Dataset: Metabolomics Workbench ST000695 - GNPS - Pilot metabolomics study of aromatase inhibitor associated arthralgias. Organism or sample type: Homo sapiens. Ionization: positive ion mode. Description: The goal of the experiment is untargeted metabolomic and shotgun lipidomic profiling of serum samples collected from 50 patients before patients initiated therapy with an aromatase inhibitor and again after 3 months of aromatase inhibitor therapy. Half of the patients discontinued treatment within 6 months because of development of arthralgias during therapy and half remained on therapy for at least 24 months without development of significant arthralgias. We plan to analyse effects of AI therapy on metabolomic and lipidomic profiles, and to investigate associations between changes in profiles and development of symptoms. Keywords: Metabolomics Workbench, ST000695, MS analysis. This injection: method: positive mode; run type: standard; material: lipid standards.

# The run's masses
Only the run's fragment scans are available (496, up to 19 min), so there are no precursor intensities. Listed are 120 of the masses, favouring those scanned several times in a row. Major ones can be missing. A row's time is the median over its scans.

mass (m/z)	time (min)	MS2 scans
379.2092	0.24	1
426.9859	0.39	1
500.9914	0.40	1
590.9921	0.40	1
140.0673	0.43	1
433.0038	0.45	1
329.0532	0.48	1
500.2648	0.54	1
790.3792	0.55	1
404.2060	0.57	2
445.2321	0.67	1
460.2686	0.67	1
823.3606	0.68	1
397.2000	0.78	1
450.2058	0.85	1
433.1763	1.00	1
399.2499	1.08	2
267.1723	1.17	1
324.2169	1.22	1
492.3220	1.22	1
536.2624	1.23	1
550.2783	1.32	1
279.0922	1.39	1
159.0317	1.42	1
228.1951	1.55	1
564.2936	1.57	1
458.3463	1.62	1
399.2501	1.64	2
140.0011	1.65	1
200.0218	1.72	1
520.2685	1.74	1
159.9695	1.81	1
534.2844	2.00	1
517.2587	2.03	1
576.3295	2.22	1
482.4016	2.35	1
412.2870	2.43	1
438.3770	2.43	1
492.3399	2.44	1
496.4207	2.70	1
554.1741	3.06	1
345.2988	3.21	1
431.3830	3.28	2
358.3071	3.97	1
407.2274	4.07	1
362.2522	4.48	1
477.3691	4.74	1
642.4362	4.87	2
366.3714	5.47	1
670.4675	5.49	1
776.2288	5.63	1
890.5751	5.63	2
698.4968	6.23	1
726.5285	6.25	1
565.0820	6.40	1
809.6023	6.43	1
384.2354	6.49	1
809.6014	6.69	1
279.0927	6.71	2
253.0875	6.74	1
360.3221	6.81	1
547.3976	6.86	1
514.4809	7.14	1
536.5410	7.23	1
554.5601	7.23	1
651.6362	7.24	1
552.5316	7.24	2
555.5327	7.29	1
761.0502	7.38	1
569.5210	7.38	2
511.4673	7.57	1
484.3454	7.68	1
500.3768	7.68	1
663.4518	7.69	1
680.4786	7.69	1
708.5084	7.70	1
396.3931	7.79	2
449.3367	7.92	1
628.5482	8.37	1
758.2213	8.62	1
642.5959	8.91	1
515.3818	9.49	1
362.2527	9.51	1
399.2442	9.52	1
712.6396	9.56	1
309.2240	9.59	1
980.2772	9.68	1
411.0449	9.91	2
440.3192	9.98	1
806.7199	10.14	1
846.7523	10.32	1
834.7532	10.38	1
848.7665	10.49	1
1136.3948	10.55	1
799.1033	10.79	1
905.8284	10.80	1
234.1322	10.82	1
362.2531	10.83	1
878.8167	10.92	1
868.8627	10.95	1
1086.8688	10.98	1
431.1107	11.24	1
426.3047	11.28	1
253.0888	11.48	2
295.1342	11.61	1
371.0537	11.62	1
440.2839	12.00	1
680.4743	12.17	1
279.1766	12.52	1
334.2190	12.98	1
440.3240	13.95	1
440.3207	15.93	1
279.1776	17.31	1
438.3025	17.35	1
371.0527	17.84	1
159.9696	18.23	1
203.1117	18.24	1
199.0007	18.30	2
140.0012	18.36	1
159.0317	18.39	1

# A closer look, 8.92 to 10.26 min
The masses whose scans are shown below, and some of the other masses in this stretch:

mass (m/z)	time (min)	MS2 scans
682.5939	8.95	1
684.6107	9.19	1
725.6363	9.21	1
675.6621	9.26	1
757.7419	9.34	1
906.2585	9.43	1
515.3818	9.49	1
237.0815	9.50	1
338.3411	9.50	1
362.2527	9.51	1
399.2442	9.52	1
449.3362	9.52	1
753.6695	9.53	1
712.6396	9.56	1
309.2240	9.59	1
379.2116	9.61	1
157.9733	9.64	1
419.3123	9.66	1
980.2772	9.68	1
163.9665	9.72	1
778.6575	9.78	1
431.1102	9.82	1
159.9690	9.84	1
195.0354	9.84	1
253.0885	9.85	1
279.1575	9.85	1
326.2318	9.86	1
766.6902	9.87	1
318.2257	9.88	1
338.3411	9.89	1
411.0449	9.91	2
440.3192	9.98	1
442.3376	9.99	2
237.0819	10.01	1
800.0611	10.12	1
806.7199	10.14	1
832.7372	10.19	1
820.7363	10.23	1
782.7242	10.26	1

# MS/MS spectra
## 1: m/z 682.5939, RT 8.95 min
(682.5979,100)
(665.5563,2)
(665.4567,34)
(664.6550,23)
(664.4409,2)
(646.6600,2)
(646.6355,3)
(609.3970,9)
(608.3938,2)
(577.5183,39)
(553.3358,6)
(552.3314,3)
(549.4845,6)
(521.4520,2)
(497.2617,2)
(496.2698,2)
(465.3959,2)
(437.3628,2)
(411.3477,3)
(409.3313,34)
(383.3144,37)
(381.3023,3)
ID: Lipid: TG 38:1 (C41H76O6, [M+NH4]+).
Annotated peaks: 682.5979 C41H80NO6+ precursor; 577.5183 C37H69O4+ loss of C4H11NO2; 549.4845 C35H65O4+ loss of C6H15NO2; 521.4520 C33H61O4+ loss of C8H19NO2; 465.3959 C29H53O4+; 437.3628 C27H49O4+; 411.3477 C25H47O4+; 409.3313 C25H45O4+; 383.3144 C23H43O4+; 381.3023 C23H41O4+

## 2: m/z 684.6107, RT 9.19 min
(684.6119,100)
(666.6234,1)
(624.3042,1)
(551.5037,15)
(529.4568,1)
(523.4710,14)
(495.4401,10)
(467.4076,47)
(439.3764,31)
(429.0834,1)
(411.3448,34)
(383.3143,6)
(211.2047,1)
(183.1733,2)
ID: triacylglycerol; TG 38:0; C41H78O6; [M+NH4]+.
Annotated peaks: 684.6119 C41H82NO6+ precursor; 551.5037 C35H67O4+ loss of C6H15NO2; 523.4710 C33H63O4+ loss of C8H19NO2; 495.4401 C31H59O4+ loss of C10H23NO2; 467.4076 C29H55O4+; 439.3764 C27H51O4+; 411.3448 C25H47O4+; 383.3143 C23H43O4+

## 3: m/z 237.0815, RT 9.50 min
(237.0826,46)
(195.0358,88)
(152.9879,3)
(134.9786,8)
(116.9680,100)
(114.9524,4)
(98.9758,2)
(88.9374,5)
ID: Reads as inorganic or metal-containing ion.

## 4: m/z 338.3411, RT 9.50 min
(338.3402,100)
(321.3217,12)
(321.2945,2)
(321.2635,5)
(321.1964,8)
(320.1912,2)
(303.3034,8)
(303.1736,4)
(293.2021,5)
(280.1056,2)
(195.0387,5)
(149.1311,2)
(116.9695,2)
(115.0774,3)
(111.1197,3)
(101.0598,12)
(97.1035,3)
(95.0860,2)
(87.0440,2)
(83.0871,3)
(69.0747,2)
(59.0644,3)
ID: Tentative composition C22H44NO+.

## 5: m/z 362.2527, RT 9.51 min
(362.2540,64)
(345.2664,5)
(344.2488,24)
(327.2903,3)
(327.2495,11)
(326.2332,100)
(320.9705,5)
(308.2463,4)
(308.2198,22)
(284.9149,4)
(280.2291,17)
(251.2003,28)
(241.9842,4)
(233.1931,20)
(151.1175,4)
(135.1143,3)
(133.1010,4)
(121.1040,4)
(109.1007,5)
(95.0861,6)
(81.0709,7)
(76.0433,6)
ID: C18H36NO6+; most likely C18H35NO6 as [M+H]+. No structure assigned.
Chance of each structure for C18H35NO6 [M+H]+: O=C(O)CNC(=O)CCCCCCCC(O)C(O)CCCCCCO (in silico) 0.19; something else 0.81
Annotated peaks: 362.2540 C18H36NO6+ precursor; 326.2332 C18H32NO4+ loss of 2 H2O; 280.2291 C17H30NO2+; 251.2003 C16H27O2+; 109.1007 C8H13+; 95.0861 C7H11+; 81.0709 C6H9+

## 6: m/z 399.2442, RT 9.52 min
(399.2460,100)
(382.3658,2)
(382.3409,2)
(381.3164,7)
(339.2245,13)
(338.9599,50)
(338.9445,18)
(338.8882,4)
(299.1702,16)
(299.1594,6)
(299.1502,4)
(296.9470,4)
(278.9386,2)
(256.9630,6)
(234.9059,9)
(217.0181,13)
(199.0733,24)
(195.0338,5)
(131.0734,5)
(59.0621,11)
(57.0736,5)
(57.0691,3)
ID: Precursor loses C2H4O2 to 339.2245. Fragments with one fitting formula: 57.0691 C4H9+.

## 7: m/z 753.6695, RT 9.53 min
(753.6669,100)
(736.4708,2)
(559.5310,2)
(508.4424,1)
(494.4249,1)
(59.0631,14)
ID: Ion formula C45H89N2O6+; adduct and structure open. Another ion of the same compound would help confirm this.

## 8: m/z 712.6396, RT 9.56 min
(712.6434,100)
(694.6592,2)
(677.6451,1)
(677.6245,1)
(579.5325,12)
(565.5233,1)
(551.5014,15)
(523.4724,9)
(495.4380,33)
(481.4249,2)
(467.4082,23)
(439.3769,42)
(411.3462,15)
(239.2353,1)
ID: Level 3: TG 40:0 | C43H82O6 | [M+NH4]+.
Annotated peaks: 712.6434 C43H86NO6+ precursor; 579.5325 C37H71O4+ loss of C6H15NO2; 551.5014 C35H67O4+ loss of C8H19NO2; 523.4724 C33H63O4+ loss of C10H23NO2; 495.4380 C31H59O4+; 467.4082 C29H55O4+; 439.3769 C27H51O4+; 411.3462 C25H47O4+

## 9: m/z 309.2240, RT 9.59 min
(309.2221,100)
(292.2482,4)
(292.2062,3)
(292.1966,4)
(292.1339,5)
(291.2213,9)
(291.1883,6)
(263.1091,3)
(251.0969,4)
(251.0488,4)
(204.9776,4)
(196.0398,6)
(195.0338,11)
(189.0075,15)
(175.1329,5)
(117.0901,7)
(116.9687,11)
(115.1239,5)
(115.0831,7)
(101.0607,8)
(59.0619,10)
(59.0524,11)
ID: Precursor loses NH3 to 292.1966. Fragments with one fitting formula: 115.1239 C6H15N2+, 101.0607 C5H9O2+.

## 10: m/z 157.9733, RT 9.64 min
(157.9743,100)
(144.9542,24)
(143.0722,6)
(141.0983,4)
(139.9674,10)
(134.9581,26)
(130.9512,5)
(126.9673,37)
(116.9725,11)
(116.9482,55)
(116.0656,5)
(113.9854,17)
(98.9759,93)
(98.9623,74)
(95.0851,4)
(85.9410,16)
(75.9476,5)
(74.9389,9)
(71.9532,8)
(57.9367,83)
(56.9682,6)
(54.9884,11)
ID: Reads as inorganic or metal-containing ion.

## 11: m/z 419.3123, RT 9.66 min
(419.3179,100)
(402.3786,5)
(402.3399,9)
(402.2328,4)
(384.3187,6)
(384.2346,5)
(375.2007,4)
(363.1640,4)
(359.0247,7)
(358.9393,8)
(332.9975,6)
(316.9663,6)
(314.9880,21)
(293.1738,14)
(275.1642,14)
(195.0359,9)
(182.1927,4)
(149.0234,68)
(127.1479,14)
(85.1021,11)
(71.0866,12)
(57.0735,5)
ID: C26H43O4+; most likely C26H42O4 as [M+H]+. No structure assigned. Class: Benzene and substituted derivatives.
Chance of each structure for C26H42O4 [M+H]+: Diisononyl phthalate, CC(C)CCCCCCOC(=O)c1ccccc1C(=O)OCCCCCCC(C)C 0.22; Bis(3,5,5-trimethylhexyl) phthalate, CC(CCOC(=O)c1ccccc1C(=O)OCCC(C)CC(C)(C)C)CC(C)(C)C 0.07; something else 0.71
Annotated peaks: 419.3179 C26H43O4+ precursor; 293.1738 C17H25O4+ loss of C9H18; 275.1642 C17H23O3+ loss of C9H20O; 149.0234 C8H5O3+; 127.1479 C9H19+; 85.1021 C6H13+; 71.0866 C5H11+

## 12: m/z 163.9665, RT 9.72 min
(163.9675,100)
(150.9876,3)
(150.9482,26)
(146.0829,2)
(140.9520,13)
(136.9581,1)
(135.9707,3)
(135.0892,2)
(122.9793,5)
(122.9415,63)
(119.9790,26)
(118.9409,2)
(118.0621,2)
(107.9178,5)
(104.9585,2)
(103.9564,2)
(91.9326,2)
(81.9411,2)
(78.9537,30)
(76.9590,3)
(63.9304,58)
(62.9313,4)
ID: Reads as inorganic or metal-containing ion.

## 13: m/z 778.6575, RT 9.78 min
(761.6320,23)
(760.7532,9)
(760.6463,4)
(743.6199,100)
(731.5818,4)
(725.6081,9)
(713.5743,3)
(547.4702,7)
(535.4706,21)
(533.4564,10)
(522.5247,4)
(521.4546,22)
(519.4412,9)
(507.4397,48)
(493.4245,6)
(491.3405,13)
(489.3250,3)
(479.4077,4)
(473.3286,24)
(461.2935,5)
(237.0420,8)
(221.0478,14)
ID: Precursor loses NH3 to 761.6320, H2O + NH3 to 743.6199.

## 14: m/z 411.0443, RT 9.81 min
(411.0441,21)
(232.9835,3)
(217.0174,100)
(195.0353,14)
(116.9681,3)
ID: Formula candidates: C11H15N4O11S+, score 0.10.

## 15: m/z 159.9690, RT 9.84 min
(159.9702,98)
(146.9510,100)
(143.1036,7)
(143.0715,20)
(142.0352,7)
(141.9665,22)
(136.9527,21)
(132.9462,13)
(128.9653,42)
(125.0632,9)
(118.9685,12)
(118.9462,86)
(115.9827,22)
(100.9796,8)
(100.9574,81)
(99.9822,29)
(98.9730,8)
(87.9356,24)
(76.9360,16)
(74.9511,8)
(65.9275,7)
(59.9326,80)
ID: Reads as inorganic or metal-containing ion.

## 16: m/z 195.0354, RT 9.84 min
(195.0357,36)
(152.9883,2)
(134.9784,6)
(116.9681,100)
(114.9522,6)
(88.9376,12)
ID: Reads as inorganic or metal-containing ion.

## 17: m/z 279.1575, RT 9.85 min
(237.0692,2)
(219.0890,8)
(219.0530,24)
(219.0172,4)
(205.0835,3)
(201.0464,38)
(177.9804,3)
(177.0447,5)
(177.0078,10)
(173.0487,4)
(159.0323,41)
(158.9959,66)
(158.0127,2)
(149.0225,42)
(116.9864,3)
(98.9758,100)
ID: Likely calcium adduct ion: CaC10H27N2O4+.

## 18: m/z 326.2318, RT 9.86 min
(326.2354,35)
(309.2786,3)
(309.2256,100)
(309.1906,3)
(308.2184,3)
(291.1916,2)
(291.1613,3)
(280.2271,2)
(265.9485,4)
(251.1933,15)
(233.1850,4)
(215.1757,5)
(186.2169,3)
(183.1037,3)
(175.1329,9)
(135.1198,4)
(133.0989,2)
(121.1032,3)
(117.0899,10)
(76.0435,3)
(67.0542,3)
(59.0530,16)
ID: Ion formula C18H32NO4+; adduct and structure open. A better scan would help confirm this. Much of the strong signal is not assigned to this ion.

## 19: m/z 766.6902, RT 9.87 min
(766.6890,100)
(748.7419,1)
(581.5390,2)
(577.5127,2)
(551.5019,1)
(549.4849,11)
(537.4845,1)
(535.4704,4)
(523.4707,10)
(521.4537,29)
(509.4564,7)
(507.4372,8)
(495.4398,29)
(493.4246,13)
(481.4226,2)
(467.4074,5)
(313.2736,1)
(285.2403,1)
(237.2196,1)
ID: Lipid: TG 44:1 (C47H88O6, [M+NH4]+).
Annotated peaks: 766.6890 C47H92NO6+ precursor; 549.4849 C35H65O4+; 535.4704 C34H63O4+; 523.4707 C33H63O4+; 521.4537 C33H61O4+; 509.4564 C32H61O4+; 507.4372 C32H59O4+; 495.4398 C31H59O4+; 493.4246 C31H57O4+; 481.4226 C30H57O4+; 467.4074 C29H55O4+; 285.2403 C17H33O3+

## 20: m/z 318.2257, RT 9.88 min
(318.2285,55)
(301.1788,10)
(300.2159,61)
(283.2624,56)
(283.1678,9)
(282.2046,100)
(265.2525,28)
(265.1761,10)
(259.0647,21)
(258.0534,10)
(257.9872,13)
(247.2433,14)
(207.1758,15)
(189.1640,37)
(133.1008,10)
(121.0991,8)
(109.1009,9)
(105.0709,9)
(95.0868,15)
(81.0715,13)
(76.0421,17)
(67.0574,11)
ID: Precursor loses H2O to 300.2159, 2 H2O to 282.2046. Fragments with one fitting formula: 105.0709 C8H9+, 95.0868 C7H11+.

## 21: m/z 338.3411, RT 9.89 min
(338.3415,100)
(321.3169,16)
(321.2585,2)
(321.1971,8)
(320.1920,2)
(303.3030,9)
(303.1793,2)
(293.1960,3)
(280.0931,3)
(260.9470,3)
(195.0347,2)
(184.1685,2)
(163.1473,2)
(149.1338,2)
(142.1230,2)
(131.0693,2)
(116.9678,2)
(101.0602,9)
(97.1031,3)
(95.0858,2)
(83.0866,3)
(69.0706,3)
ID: Likely the lipid FA 22:1 amide (C22H43NO, [M+H]+).

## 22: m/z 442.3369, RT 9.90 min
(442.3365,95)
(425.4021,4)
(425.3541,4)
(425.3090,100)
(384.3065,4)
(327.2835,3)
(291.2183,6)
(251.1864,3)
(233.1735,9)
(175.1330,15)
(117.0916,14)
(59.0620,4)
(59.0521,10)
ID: Likely PPG (7), CC(O)COC(C)COC(C)COC(C)COC(C)COC(C)COC(C)CO or a close isomer (C21H44O8, [M+NH4]+). Class: Organooxygen compounds.
Chance of each structure for C21H44O8 [M+NH4]+: PPG (7), CC(O)COC(C)COC(C)COC(C)COC(C)COC(C)COC(C)CO 0.20; CC(O)COCC(C)OCC(C)OCC(C)OCC(C)OCC(C)OCC(C)O 0.07; OCCCOCCCOCCCOCCCOCCCOCCCOCCCO 0.06; something else 0.67
Annotated peaks: 442.3365 C21H48NO8+ precursor; 425.3090 C21H45O8+ loss of NH3; 233.1735 C12H25O4+; 175.1330 C9H19O3+; 117.0916 C6H13O2+

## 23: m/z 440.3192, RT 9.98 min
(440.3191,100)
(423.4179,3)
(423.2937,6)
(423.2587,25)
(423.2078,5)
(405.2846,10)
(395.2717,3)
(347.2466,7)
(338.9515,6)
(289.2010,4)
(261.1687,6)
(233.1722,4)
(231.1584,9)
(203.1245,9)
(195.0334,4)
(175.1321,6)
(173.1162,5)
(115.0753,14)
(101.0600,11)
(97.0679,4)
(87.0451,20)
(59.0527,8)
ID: Precursor loses NH3 to 423.2937, H2O + NH3 to 405.2846. Fragments with one fitting formula: 87.0451 C4H7O2+.

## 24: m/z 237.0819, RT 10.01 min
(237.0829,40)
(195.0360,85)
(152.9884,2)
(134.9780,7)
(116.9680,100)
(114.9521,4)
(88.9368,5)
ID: Reads as inorganic or metal-containing ion.

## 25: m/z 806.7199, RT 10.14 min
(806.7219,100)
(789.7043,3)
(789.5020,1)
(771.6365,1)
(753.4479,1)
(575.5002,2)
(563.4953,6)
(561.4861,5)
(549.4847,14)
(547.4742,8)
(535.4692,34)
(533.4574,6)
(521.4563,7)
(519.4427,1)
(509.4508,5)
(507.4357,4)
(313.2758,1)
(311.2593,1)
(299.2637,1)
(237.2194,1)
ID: Lipid: TG 47:2 (C50H92O6, [M+NH4]+).
Annotated peaks: 806.7219 C50H96NO6+ precursor; 575.5002 C37H67O4+; 561.4861 C36H65O4+; 549.4847 C35H65O4+; 547.4742 C35H63O4+; 535.4692 C34H63O4+; 533.4574 C34H61O4+; 521.4563 C33H61O4+

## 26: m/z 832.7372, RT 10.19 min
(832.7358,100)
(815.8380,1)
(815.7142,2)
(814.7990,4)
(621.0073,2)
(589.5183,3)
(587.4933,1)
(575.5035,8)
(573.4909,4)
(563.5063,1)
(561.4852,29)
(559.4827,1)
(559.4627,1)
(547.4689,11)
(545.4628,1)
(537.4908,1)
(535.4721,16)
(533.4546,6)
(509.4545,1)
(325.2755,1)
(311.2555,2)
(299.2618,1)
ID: Level 3: TG 49:3 | C52H94O6 | [M+NH4]+. Only the total of carbons and double bonds is known.
Annotated peaks: 832.7358 C52H98NO6+ precursor; 815.7142 C52H95O6+ loss of NH3; 589.5183 C38H69O4+; 575.5035 C37H67O4+; 573.4909 C37H65O4+; 563.5063 C36H67O4+; 561.4852 C36H65O4+; 547.4689 C35H63O4+; 535.4721 C34H63O4+; 533.4546 C34H61O4+; 509.4545 C32H61O4+; 311.2555 C19H35O3+

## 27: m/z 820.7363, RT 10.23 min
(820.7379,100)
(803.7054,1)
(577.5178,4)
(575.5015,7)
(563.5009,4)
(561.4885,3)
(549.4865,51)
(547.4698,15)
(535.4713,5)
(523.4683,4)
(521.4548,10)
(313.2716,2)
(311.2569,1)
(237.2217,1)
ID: [M+NH4]+ of TG 48:2, C51H94O6 (rule-based lipid annotation).
Annotated peaks: 820.7379 C51H98NO6+ precursor; 577.5178 C37H69O4+; 575.5015 C37H67O4+; 563.5009 C36H67O4+; 561.4885 C36H65O4+; 549.4865 C35H65O4+; 547.4698 C35H63O4+; 535.4713 C34H63O4+; 523.4683 C33H63O4+; 521.4548 C33H61O4+; 313.2716 C19H37O3+

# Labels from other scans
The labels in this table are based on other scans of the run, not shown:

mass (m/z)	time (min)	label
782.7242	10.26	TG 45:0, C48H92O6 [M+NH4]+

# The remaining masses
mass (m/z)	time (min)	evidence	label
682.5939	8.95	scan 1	TG 38:1, C41H76O6 [M+NH4]+
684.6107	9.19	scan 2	TG 38:0, C41H78O6 [M+NH4]+
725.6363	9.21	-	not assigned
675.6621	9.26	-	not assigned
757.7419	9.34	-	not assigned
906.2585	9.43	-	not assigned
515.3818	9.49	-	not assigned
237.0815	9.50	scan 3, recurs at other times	probably an inorganic or metal-containing ion (perhaps background, or a peak's tail)
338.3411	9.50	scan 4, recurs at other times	tentatively C22H44NO+ (perhaps background, or a peak's tail)
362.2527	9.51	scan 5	probably C18H35NO6 [M+H]+
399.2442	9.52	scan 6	not assigned
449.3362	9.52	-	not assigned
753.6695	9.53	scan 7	probably C45H89N2O6+
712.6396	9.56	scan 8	TG 40:0, C43H82O6 [M+NH4]+
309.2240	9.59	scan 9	not assigned
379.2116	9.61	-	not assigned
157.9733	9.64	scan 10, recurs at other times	probably an inorganic or metal-containing ion (perhaps background, or a peak's tail)
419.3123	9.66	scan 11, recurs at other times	probably C26H42O4 [M+H]+ (perhaps background, or a peak's tail)
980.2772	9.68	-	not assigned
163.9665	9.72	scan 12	probably an inorganic or metal-containing ion
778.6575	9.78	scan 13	not assigned
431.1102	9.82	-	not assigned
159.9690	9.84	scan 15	probably an inorganic or metal-containing ion
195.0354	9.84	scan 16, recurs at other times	probably an inorganic or metal-containing ion (perhaps background, or a peak's tail)
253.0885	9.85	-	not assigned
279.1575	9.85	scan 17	probably a calcium adduct ion
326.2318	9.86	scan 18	probably C18H32NO4+ (the spectrum may be mixed)
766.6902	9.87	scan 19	TG 44:1, C47H88O6 [M+NH4]+
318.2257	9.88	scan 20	not assigned
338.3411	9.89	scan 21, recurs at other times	likely FA 22:1 amide, C22H43NO [M+H]+, usually a lab contaminant (perhaps background, or a peak's tail)
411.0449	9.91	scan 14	not assigned
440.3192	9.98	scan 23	not assigned
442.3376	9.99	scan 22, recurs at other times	likely PPG (7) or an isomer, C21H44O8 [M+NH4]+, usually a lab contaminant (perhaps background, or a peak's tail)
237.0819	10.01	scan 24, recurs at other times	probably an inorganic or metal-containing ion (perhaps background, or a peak's tail)
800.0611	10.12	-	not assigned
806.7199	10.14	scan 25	TG 47:2, C50H92O6 [M+NH4]+
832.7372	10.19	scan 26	TG 49:3, C52H94O6 [M+NH4]+
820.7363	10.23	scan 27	TG 48:2, C51H94O6 [M+NH4]+